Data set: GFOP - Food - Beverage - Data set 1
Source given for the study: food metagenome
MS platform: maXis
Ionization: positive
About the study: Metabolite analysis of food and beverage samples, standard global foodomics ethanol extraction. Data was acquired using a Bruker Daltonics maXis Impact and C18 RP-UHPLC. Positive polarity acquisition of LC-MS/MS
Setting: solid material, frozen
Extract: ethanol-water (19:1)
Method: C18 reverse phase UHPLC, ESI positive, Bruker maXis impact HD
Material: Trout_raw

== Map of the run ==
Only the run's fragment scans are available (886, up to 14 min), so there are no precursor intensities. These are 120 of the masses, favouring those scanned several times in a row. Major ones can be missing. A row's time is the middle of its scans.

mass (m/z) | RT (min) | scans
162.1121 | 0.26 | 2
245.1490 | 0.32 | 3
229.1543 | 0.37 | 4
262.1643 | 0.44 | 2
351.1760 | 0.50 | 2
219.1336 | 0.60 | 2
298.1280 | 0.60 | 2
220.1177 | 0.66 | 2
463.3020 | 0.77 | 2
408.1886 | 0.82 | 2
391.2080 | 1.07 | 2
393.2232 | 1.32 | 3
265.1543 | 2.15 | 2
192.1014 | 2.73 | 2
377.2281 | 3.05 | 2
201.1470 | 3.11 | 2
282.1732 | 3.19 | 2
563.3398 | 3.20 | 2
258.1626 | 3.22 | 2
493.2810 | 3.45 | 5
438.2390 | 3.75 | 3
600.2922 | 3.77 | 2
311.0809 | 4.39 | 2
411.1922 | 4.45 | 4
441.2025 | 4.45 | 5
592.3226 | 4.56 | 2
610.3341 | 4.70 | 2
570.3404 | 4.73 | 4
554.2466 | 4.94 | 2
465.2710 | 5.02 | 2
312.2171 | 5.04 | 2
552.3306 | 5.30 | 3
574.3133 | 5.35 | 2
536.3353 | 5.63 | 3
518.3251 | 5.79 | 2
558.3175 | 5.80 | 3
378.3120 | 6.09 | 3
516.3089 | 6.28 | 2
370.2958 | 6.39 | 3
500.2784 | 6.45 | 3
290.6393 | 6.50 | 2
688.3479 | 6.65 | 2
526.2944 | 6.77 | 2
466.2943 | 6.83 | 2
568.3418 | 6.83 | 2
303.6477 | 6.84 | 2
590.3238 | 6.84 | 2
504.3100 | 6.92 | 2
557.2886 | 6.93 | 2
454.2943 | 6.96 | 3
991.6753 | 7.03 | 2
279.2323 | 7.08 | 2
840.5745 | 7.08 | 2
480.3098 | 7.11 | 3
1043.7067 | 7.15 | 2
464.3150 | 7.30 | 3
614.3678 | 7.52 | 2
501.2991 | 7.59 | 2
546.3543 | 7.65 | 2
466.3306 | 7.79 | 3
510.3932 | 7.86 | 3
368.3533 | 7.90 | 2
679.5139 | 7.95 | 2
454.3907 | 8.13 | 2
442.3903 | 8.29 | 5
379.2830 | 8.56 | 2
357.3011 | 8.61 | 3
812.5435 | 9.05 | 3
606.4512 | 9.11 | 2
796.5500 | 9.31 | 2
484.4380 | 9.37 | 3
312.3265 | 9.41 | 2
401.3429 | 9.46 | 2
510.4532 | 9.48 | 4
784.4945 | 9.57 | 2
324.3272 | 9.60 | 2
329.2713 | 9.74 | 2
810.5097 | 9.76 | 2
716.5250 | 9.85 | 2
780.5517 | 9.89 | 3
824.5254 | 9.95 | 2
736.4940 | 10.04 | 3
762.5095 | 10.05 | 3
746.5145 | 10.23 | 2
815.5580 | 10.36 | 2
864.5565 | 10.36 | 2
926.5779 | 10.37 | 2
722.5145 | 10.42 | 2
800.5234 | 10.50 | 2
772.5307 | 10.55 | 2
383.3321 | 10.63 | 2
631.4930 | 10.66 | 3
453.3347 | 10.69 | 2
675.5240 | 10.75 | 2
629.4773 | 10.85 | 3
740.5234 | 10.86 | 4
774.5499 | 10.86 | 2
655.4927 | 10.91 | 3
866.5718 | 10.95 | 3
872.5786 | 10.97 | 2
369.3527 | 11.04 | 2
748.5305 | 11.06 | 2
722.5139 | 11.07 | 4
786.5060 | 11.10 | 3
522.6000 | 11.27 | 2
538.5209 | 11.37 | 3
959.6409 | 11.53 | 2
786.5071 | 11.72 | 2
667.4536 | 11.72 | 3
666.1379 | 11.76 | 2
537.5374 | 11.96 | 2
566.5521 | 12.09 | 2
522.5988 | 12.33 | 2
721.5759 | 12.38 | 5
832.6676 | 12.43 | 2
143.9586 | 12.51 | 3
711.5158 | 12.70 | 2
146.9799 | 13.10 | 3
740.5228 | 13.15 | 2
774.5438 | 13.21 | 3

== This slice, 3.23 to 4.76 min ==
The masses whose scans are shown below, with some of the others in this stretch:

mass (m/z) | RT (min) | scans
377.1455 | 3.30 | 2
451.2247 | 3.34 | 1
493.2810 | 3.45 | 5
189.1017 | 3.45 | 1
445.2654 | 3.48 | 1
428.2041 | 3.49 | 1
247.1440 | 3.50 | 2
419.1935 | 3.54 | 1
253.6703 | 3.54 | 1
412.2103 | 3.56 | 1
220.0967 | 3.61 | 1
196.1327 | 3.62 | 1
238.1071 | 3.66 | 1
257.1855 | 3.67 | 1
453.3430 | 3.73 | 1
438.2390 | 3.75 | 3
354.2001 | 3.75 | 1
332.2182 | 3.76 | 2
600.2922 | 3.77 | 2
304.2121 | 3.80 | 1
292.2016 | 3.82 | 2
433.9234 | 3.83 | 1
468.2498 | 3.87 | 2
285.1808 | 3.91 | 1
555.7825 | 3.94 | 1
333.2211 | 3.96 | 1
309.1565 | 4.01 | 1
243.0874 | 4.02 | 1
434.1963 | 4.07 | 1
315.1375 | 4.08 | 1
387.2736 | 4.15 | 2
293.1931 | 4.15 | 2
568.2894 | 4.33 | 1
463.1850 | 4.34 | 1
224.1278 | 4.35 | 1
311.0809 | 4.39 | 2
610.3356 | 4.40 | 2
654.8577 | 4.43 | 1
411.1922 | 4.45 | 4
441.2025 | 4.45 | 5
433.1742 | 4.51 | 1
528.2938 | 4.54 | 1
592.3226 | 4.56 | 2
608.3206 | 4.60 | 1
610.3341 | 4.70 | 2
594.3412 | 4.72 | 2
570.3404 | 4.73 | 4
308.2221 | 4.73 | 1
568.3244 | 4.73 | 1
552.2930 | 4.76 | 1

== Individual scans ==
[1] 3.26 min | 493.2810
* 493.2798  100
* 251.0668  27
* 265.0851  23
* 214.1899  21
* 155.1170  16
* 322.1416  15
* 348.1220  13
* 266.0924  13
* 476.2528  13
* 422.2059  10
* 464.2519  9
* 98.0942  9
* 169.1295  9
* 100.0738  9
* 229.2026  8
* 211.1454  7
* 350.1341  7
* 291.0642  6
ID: Ion C28H37N4O4+, likely [M+H]+ of C28H36N4O4; structure open. This scan alone may not settle the call. (p = 0.85).
Ranked candidates for C28H36N4O4 [M+H]+:
  0.22 O=C1C2c3cc(ccc3OC2c2ccc(O)cc2)C2CC(O)=NCCCN1CCCCNCCCN2
  0.12 O=C1CC2NCCCNCCCCN(CCCN1)C(=O)C=Cc1ccc(O)c(c1)Oc1ccc2cc1
  0.12 O=C1CC2NCCCNCCCCN(CCCN1)C(=O)C1c3c(cccc32)OC1c1ccc(O)cc1
  0.54 not listed

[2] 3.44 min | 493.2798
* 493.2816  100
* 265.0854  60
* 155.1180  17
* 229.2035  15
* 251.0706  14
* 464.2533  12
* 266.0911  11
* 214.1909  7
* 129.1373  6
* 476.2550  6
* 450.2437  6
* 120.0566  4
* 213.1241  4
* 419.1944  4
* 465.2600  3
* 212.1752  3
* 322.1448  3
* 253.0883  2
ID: Fragments: 464.2533 C27H34N3O4+, 265.0854 C17H13O3+, 251.0706 C16H11O3+, 229.2035 C11H25N4O+, 214.1909 C11H24N3O+, 155.1180 C8H15N2O+. Tentatively O=C1C2c3cc(ccc3OC2c2ccc(O)cc2)C2CC(O)=NCCCN1CCCCNCCCN2 or a related isomer (C28H36N4O4, [M+H]+). (p = 0.51).
Ranked candidates for C28H36N4O4 [M+H]+:
  0.35 O=C1C2c3cc(ccc3OC2c2ccc(O)cc2)C2CC(O)=NCCCN1CCCCNCCCN2
  0.12 O=C1CC2NCCCNCCCCN(CCCN1)C(=O)C=Cc1ccc(O)c(c1)Oc1ccc2cc1
  0.11 O=C1CC2NCCCNCCCCN(CCCN1)C(=O)C1c3c(cccc32)OC1c1ccc(O)cc1
  0.06 O=C1CC2NCCCCNCCCN(CCCN1)C(=O)C1c3cc2ccc3OC1c1ccc(O)cc1
  0.36 not listed

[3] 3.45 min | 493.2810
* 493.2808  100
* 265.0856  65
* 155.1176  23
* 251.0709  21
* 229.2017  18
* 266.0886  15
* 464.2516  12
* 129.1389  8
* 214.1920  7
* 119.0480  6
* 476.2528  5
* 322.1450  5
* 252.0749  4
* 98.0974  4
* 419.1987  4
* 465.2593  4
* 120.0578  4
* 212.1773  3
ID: Peaks explained: 265.0856 C17H13O3+, 251.0709 C16H11O3+, 155.1176 C8H15N2O+. Tentatively O=C1C2c3cc(ccc3OC2c2ccc(O)cc2)C2CC(O)=NCCCN1CCCCNCCCN2 or a related isomer (C28H36N4O4, [M+H]+). (p = 0.51).
Ranked candidates for C28H36N4O4 [M+H]+:
  0.35 O=C1C2c3cc(ccc3OC2c2ccc(O)cc2)C2CC(O)=NCCCN1CCCCNCCCN2
  0.12 O=C1CC2NCCCNCCCCN(CCCN1)C(=O)C=Cc1ccc(O)c(c1)Oc1ccc2cc1
  0.11 O=C1CC2NCCCNCCCCN(CCCN1)C(=O)C1c3c(cccc32)OC1c1ccc(O)cc1
  0.06 O=C1CC2NCCCCNCCCN(CCCN1)C(=O)C1c3cc2ccc3OC1c1ccc(O)cc1
  0.36 not listed

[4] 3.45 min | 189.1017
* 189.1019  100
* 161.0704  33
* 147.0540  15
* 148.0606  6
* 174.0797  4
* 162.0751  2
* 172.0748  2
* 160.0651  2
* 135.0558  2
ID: Best ion formula, uncertain: C11H13N2O+. (p = 0.54)

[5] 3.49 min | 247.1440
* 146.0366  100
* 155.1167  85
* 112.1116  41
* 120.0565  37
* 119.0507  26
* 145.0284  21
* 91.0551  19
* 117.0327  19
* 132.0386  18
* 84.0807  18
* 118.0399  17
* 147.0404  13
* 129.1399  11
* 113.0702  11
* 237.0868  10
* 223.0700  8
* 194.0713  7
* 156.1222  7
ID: Fragments with one fitting formula: 129.1399 C7H17N2+, 112.1116 C7H14N+, 91.0551 C7H7+, 84.0807 C5H10N+. Commonly read as 91.0551 (benzyl or tropylium), 84.0807 (lysine or pipecolate immonium), though other structures fit.

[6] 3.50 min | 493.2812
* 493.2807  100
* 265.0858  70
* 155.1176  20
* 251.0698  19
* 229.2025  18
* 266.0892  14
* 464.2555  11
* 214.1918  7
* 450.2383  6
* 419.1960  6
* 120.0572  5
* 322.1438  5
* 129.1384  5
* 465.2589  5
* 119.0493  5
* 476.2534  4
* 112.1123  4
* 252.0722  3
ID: Assigned product ions: 265.0858 C17H13O3+, 251.0698 C16H11O3+, 155.1176 C8H15N2O+. Tentatively O=C1C2c3cc(ccc3OC2c2ccc(O)cc2)C2CC(O)=NCCCN1CCCCNCCCN2 or a related isomer (C28H36N4O4, [M+H]+). (p = 0.51).
Ranked candidates for C28H36N4O4 [M+H]+:
  0.35 O=C1C2c3cc(ccc3OC2c2ccc(O)cc2)C2CC(O)=NCCCN1CCCCNCCCN2
  0.12 O=C1CC2NCCCNCCCCN(CCCN1)C(=O)C=Cc1ccc(O)c(c1)Oc1ccc2cc1
  0.11 O=C1CC2NCCCNCCCCN(CCCN1)C(=O)C1c3c(cccc32)OC1c1ccc(O)cc1
  0.06 O=C1CC2NCCCCNCCCN(CCCN1)C(=O)C1c3cc2ccc3OC1c1ccc(O)cc1
  0.36 not listed

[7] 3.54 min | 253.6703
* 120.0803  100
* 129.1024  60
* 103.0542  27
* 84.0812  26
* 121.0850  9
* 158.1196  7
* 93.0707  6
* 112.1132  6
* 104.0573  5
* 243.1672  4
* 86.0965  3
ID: Unknown.

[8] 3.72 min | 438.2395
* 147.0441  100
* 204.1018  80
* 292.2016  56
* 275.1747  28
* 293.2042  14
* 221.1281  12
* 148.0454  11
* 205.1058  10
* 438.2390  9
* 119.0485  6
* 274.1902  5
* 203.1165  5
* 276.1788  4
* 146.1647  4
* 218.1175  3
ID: Assigned product ions: 204.1018 C12H14NO2+, 147.0441 C9H7O2+. Dicoumaroyl Spermidine, C25H31N3O4, [M+H]+, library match (level 2). SMILES O=C(C=Cc1ccc(O)cc1)NCCCCNCCCNC(=O)C=Cc1ccc(O)cc1. Compound class: Benzenoids > Benzene and substituted derivatives.

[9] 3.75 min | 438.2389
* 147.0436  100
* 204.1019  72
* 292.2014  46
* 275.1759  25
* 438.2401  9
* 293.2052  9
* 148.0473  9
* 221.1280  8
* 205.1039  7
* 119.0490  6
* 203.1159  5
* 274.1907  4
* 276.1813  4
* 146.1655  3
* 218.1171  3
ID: Fragments: 292.2014 C16H26N3O2+, 275.1759 C16H23N2O2+, 204.1019 C12H14NO2+, 147.0436 C9H7O2+. Level 2: Dicoumaroyl Spermidine | C25H31N3O4 | [M+H]+ | O=C(C=Cc1ccc(O)cc1)NCCCCNCCCNC(=O)C=Cc1ccc(O)cc1. Belongs to Benzene and substituted derivatives.

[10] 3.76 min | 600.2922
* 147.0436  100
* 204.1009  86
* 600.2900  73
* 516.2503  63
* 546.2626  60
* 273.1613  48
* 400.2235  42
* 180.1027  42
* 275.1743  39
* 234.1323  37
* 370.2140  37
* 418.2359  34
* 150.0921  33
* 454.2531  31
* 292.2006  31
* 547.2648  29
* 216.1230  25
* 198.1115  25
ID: Assigned ions: 204.1009 C12H14NO2+, 147.0436 C9H7O2+. Ion C31H42N3O9+, likely [M+H]+ of C31H41N3O9; structure open. (p = 0.93).
Ranked candidates for C31H41N3O9 [M+H]+:
  0.14 O=C(C=Cc1ccc(O)cc1)NCCCN(CCCCNCC(=O)C(O)C(O)C(O)CO)C(=O)C=Cc1ccc(O)cc1 (in silico)
  0.86 not listed

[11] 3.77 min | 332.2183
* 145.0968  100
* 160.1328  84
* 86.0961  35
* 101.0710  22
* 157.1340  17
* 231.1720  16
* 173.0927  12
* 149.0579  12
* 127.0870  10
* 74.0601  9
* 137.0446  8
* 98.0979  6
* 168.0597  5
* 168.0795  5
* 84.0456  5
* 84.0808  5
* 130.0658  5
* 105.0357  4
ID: Fragments: 231.1720 C11H23N2O3+, 160.1328 C8H18NO2+, 157.1340 C8H17N2O+, 145.0968 C6H13N2O2+, 101.0710 C4H9N2O+, 86.0961 C5H12N+. Ion C15H30N3O5+, likely [M+H]+ of C15H29N3O5; structure open. (p = 0.98). Class: Polypeptides.
Ranked candidates for C15H29N3O5 [M+H]+:
  0.13 CCOC(=O)C(CC(C)C)NC(=O)C(C)NC(=O)C(N)C(C)O (in silico)
  0.87 not listed

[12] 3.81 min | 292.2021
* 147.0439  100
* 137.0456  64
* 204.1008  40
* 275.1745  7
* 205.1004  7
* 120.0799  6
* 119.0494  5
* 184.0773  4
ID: Assigned product ions: 275.1745 C16H23N2O2+, 204.1008 C12H14NO2+, 147.0439 C9H7O2+, 120.0799 C8H10N+. Ion C16H26N3O2+, likely [M+H]+ of C16H25N3O2; structure open. (p = 0.89).
Ranked candidates for C16H25N3O2 [M+H]+:
  0.18 p-Coumaroyl spermidine, NCCCNCCCCNC(=O)C=Cc1ccc(O)cc1
  0.16 NCCCCNCCCNC(=O)C=Cc1ccc(O)cc1 (in silico)
  0.66 not listed

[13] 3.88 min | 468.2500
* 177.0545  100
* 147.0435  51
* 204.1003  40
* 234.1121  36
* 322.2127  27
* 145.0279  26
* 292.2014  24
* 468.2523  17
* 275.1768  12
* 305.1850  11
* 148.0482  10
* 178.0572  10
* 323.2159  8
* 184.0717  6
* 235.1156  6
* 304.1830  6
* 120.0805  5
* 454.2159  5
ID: Fragment formulas: 322.2127 C17H28N3O3+, 292.2014 C16H26N3O2+, 234.1121 C13H16NO3+, 177.0545 C10H9O3+, 147.0435 C9H7O2+, 145.0279 C9H5O2+. Tentatively COc1cc(C=CC(=O)NCCCCN(CCCN)C(=O)C=Cc2ccc(O)cc2)ccc1O or a related isomer (C26H33N3O5, [M+H]+). (p = 0.53). Class: Cinnamic acids and derivatives.
Ranked candidates for C26H33N3O5 [M+H]+:
  0.12 COc1cc(C=CC(=O)NCCCCN(CCCN)C(=O)C=Cc2ccc(O)cc2)ccc1O
  0.11 COc1cc(C=CC(=O)NCCCCNCCCNC(=O)C=Cc2ccc(O)cc2)ccc1O
  0.10 COc1cc(C=CC(=O)N(CCCCN)CCCNC(=O)C=Cc2ccc(O)cc2)ccc1O
  0.05 COc1cc(C=CC(=O)NCCCNCCCCNC(=O)C=Cc2ccc(O)cc2)ccc1O
  0.62 not listed

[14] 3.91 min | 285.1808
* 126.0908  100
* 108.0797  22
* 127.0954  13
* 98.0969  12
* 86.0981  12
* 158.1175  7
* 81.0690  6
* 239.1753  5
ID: Peaks explained: 158.1175 C8H16NO2+, 126.0908 C7H12NO+, 98.0969 C6H12N+, 81.0690 C6H9+. Ion C14H25N2O4+, likely [M+H]+ of C14H24N2O4; structure open. (p = 0.81) Class: Carboxylic acids and derivatives.

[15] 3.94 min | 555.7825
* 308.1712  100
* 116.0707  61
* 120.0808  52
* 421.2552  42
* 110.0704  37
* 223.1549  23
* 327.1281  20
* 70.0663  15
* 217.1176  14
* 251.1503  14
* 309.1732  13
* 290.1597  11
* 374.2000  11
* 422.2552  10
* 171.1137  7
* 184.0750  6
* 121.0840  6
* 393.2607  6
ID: Fragments with one fitting formula: 120.0808 C8H10N+, 116.0707 C5H10NO2+, 70.0663 C4H8N+. Commonly read as 120.0808 (phenylalanine immonium), 70.0663 (proline immonium), though other structures fit.

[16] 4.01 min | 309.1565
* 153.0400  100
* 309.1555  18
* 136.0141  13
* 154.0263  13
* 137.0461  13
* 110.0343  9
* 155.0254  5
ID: Candidate ion formulas, none certain: C14H21N4O4+, score 0.29. Fragments with one fitting formula: 110.0343 C4H4N3O+.

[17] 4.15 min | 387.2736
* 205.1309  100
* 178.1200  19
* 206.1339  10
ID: Assigned ions: 205.1309 C10H18N2NaO+, 178.1200 C9H17NNaO+. Ion formula C20H36N4NaO2+; adduct and structure open. (p = 0.98)

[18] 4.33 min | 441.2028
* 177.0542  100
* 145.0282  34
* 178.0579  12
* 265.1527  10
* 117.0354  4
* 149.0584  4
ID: Fragments: 177.0542 C10H9O3+, 145.0282 C9H5O2+. [M+H]+ of Diferuloyl putrescine (C24H28N2O6); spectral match. COc1cc(C=CC(=O)NCCCCNC(=O)C=Cc2ccc(O)c(OC)c2)ccc1O Isomers are not excluded. Class: Benzenoids / Phenols.

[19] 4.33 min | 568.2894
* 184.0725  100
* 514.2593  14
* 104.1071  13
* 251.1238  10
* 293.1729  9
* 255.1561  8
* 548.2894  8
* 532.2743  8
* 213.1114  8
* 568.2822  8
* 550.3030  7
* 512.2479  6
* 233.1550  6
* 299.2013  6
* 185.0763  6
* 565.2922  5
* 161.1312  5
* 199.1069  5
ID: Precursor loses 3 H2O to 514.2593. Fragments with one fitting formula: 104.1071 C5H14NO+.

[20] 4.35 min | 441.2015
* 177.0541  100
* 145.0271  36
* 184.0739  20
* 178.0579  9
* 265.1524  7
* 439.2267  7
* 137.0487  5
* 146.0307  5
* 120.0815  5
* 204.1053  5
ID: Fragments: 177.0541 C10H9O3+, 120.0815 C8H10N+. C24H28N2O6, seen as [M+H]+; assigned to Diferuloyl putrescine, COc1cc(C=CC(=O)NCCCCNC(=O)C=Cc2ccc(O)c(OC)c2)ccc1O. (p = 0.91). Class: Cinnamic acids and derivatives.
Ranked candidates for C24H28N2O6 [M+H]+:
  0.91 Diferuloyl putrescine, COc1cc(C=CC(=O)NCCCCNC(=O)C=Cc2ccc(O)c(OC)c2)ccc1O
  0.09 not listed

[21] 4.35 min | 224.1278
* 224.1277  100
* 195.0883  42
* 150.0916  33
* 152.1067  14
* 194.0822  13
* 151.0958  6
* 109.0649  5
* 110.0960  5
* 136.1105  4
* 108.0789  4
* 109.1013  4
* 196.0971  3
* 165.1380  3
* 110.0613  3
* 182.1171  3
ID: Assigned product ions: 194.0822 C10H12NO3+, 152.1067 C9H14NO+, 150.0916 C9H12NO+, 109.0649 C7H9O+. Best ion formula, uncertain: C12H18NO3+. (p = 0.81)

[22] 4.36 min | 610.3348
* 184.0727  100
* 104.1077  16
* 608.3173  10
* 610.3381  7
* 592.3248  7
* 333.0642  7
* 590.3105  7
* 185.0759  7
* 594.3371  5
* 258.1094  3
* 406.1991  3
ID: Assigned product ions: 592.3248 C28H51NO10P+, 104.1077 C5H14NO+. Best ion formula, uncertain: C28H53NO11P+. (p = 0.75).
Ranked candidates for C28H52NO11P [M+H]+:
  0.10 CCCCCC(O)C=CC1OC(O)CC(O)C1CC=CCCCC(=O)OC(CO)COP(=O)([O-])OCC[N+](C)(C)C (in silico)
  0.90 not listed

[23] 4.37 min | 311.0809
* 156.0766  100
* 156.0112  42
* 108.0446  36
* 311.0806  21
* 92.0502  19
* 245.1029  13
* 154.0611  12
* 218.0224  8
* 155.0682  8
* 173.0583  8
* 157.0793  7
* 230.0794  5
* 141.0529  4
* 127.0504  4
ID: Peaks explained: 156.0766 C6H10N3O2+, 156.0112 C6H6NO2S+, 108.0446 C6H6NO+, 92.0502 C6H6N+. Likely Sulfadimethoxine, COc1cc(NS(=O)(=O)c2ccc(N)cc2)nc(OC)n1 (C12H14N4O4S, [M+H]+). (p = 0.79). Class: Benzene and substituted derivatives.
Ranked candidates for C12H14N4O4S [M+H]+:
  0.79 Sulfadimethoxine, COc1cc(NS(=O)(=O)c2ccc(N)cc2)nc(OC)n1
  0.09 sulphamoprine, COc1cc(OC)nc(NS(=O)(=O)c2ccc(N)cc2)n1
  0.05 Sulfadoxine, COc1ncnc(NS(=O)(=O)c2ccc(N)cc2)c1OC
  0.07 not listed

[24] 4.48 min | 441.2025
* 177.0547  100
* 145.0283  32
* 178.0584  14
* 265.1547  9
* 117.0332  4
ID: Fragment formulas: 265.1547 C14H21N2O3+, 177.0547 C10H9O3+, 145.0283 C9H5O2+, 117.0332 C8H5O+. Formula C24H28N2O6, ion [M+H]+. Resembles Diferuloyl putrescine (COc1cc(C=CC(=O)NCCCCNC(=O)C=Cc2ccc(O)c(OC)c2)ccc1O) but not peak for peak; possibly an isomer. Belongs to Benzenoids / Phenols.

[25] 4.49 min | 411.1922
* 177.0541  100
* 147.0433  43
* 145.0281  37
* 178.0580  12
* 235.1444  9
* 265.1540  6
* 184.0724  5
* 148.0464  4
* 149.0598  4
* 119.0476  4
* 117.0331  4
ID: Likely COc1cc(C=CC(=O)NCCCCNC(=O)C=Cc2ccc(O)cc2)ccc1O (C23H26N2O5, [M+H]+). (p = 0.72). Class: Cinnamic acids and derivatives.
Ranked candidates for C23H26N2O5 [M+H]+:
  0.72 COc1cc(C=CC(=O)NCCCCNC(=O)C=Cc2ccc(O)cc2)ccc1O
  0.04 Coumaroyl feruloylputrescine, COc1cc(C=CC(=O)N(CCCCN)C(=O)C=Cc2ccc(O)cc2)ccc1O
  0.24 not listed

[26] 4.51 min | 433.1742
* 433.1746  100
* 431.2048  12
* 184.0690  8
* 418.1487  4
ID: Appears at about the same time as scan 25, and the two masses fit one molecule, C23H26N2O5, as [M+H]+ there and [M+Na]+ here. That would make the ion C23H26N2NaO5+.

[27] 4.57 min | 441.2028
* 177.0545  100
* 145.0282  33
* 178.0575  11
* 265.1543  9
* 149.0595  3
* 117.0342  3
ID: C24H28N2O6, [M+H]+: Diferuloyl putrescine or an isomer (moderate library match). COc1cc(C=CC(=O)NCCCCNC(=O)C=Cc2ccc(O)c(OC)c2)ccc1O. (Phenols)

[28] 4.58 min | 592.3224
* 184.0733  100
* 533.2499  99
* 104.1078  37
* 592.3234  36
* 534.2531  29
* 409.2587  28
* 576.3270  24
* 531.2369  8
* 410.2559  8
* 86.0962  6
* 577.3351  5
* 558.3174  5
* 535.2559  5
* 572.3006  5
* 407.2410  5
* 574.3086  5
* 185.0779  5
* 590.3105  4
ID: Ion formula C26H52NNaO10P+; adduct and structure open. (p = 0.93) Class: Glycerophospholipids. This ion alone may not settle the call.

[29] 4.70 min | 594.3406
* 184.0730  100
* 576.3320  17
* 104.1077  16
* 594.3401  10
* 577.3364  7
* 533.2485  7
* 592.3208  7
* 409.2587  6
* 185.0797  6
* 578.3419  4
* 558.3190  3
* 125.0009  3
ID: Assigned ions: 576.3320 C28H51NO9P+, 409.2587 C23H37O6+, 104.1077 C5H14NO+. Ion C28H53NO10P+, likely [M+H]+ of C28H52NO10P; structure open. (p = 0.78).
Ranked candidates for C28H52NO10P [M+H]+:
  0.07 CCCCCC(O)C=CC1C(O)CC(O)C1CC=CCCCC(=O)OC(CO)COP(=O)([O-])OCC[N+](C)(C)C (in silico)
  0.03 CCCCCC(O)C=CC1C2CC(OO2)C1CCCCCCC(=O)OC(CO)COP(=O)([O-])OCC[N+](C)(C)C (in silico)
  0.90 not listed

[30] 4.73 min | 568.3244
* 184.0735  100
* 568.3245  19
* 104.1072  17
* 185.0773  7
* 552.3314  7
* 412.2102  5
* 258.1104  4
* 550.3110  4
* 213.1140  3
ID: Peaks explained: 412.2102 C17H35NO8P+, 104.1072 C5H14NO+. A weak lead: PC 18:1;O2, C26H50NO10P, [M+H]+. (p = 0.86)

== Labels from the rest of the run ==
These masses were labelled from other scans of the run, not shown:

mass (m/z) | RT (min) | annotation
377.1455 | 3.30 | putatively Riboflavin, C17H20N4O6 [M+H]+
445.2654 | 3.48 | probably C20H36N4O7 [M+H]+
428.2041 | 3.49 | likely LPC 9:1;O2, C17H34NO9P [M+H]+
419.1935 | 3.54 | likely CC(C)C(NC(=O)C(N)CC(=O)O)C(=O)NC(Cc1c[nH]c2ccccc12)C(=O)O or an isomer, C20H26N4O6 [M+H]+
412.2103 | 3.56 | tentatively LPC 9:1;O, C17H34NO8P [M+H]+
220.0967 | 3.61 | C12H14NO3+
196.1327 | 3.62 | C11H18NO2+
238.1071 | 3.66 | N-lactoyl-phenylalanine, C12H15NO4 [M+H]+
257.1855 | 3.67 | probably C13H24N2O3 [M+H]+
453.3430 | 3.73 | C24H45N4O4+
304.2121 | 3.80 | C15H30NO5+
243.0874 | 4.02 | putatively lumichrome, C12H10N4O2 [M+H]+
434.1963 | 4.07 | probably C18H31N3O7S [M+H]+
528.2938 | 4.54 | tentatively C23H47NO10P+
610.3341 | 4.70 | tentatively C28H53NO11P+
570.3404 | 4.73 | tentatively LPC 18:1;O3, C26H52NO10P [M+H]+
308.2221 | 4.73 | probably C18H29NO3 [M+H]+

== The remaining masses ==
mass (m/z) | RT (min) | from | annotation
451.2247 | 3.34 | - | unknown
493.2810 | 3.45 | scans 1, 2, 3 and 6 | tentatively O=C1C2c3cc(ccc3OC2c2ccc(O)cc2)C2CC(O)=NCCCN1CCCCNCCCN2 or an isomer, C28H36N4O4 [M+H]+
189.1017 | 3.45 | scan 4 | tentatively C11H13N2O+
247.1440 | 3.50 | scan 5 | unknown
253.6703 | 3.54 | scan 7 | unknown
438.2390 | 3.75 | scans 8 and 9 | putatively Dicoumaroyl Spermidine, C25H31N3O4 [M+H]+
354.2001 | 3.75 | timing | probably [M+Na]+ of the molecule that gives 332.2182 (C15H29N3O5)
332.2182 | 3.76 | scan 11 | probably C15H29N3O5 [M+H]+
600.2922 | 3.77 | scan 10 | probably C31H41N3O9 [M+H]+
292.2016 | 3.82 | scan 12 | probably C16H25N3O2 [M+H]+
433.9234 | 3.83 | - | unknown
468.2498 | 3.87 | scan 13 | tentatively COc1cc(C=CC(=O)NCCCCN(CCCN)C(=O)C=Cc2ccc(O)cc2)ccc1O or an isomer, C26H33N3O5 [M+H]+
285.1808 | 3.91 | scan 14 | probably C14H24N2O4 [M+H]+
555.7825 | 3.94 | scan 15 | unknown
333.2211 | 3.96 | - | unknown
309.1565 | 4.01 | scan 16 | unknown
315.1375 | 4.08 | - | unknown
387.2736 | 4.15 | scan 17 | C20H36N4NaO2+
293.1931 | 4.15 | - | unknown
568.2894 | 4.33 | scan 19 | unknown
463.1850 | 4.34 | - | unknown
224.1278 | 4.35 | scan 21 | tentatively C12H18NO3+
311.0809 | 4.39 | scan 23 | likely Sulfadimethoxine, C12H14N4O4S [M+H]+, often an added standard
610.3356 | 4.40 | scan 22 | tentatively C28H53NO11P+
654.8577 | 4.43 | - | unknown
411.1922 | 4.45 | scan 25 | likely COc1cc(C=CC(=O)NCCCCNC(=O)C=Cc2ccc(O)cc2)ccc1O, C23H26N2O5 [M+H]+
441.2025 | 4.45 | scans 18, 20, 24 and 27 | putatively Diferuloyl putrescine, C24H28N2O6 [M+H]+
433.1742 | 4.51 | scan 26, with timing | probably [M+Na]+ of the molecule that gives 411.1922 (C23H26N2O5)
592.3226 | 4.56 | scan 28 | probably C26H52NNaO10P+
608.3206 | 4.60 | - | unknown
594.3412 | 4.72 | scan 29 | probably C28H52NO10P [M+H]+
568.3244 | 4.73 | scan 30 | tentatively PC 18:1;O2, C26H50NO10P [M+H]+
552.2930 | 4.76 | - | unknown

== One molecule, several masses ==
- At 3.76 min, 2 masses probably come from one molecule, C15H29N3O5: 332.2182 [M+H]+ and 354.2001 [M+Na]+.
- At 4.45 min, 2 masses probably come from one molecule, likely COc1cc(C=CC(=O)NCCCCNC(=O)C=Cc2ccc(O)cc2)ccc1O (C23H26N2O5): 411.1922 [M+H]+ and 433.1742 [M+Na]+.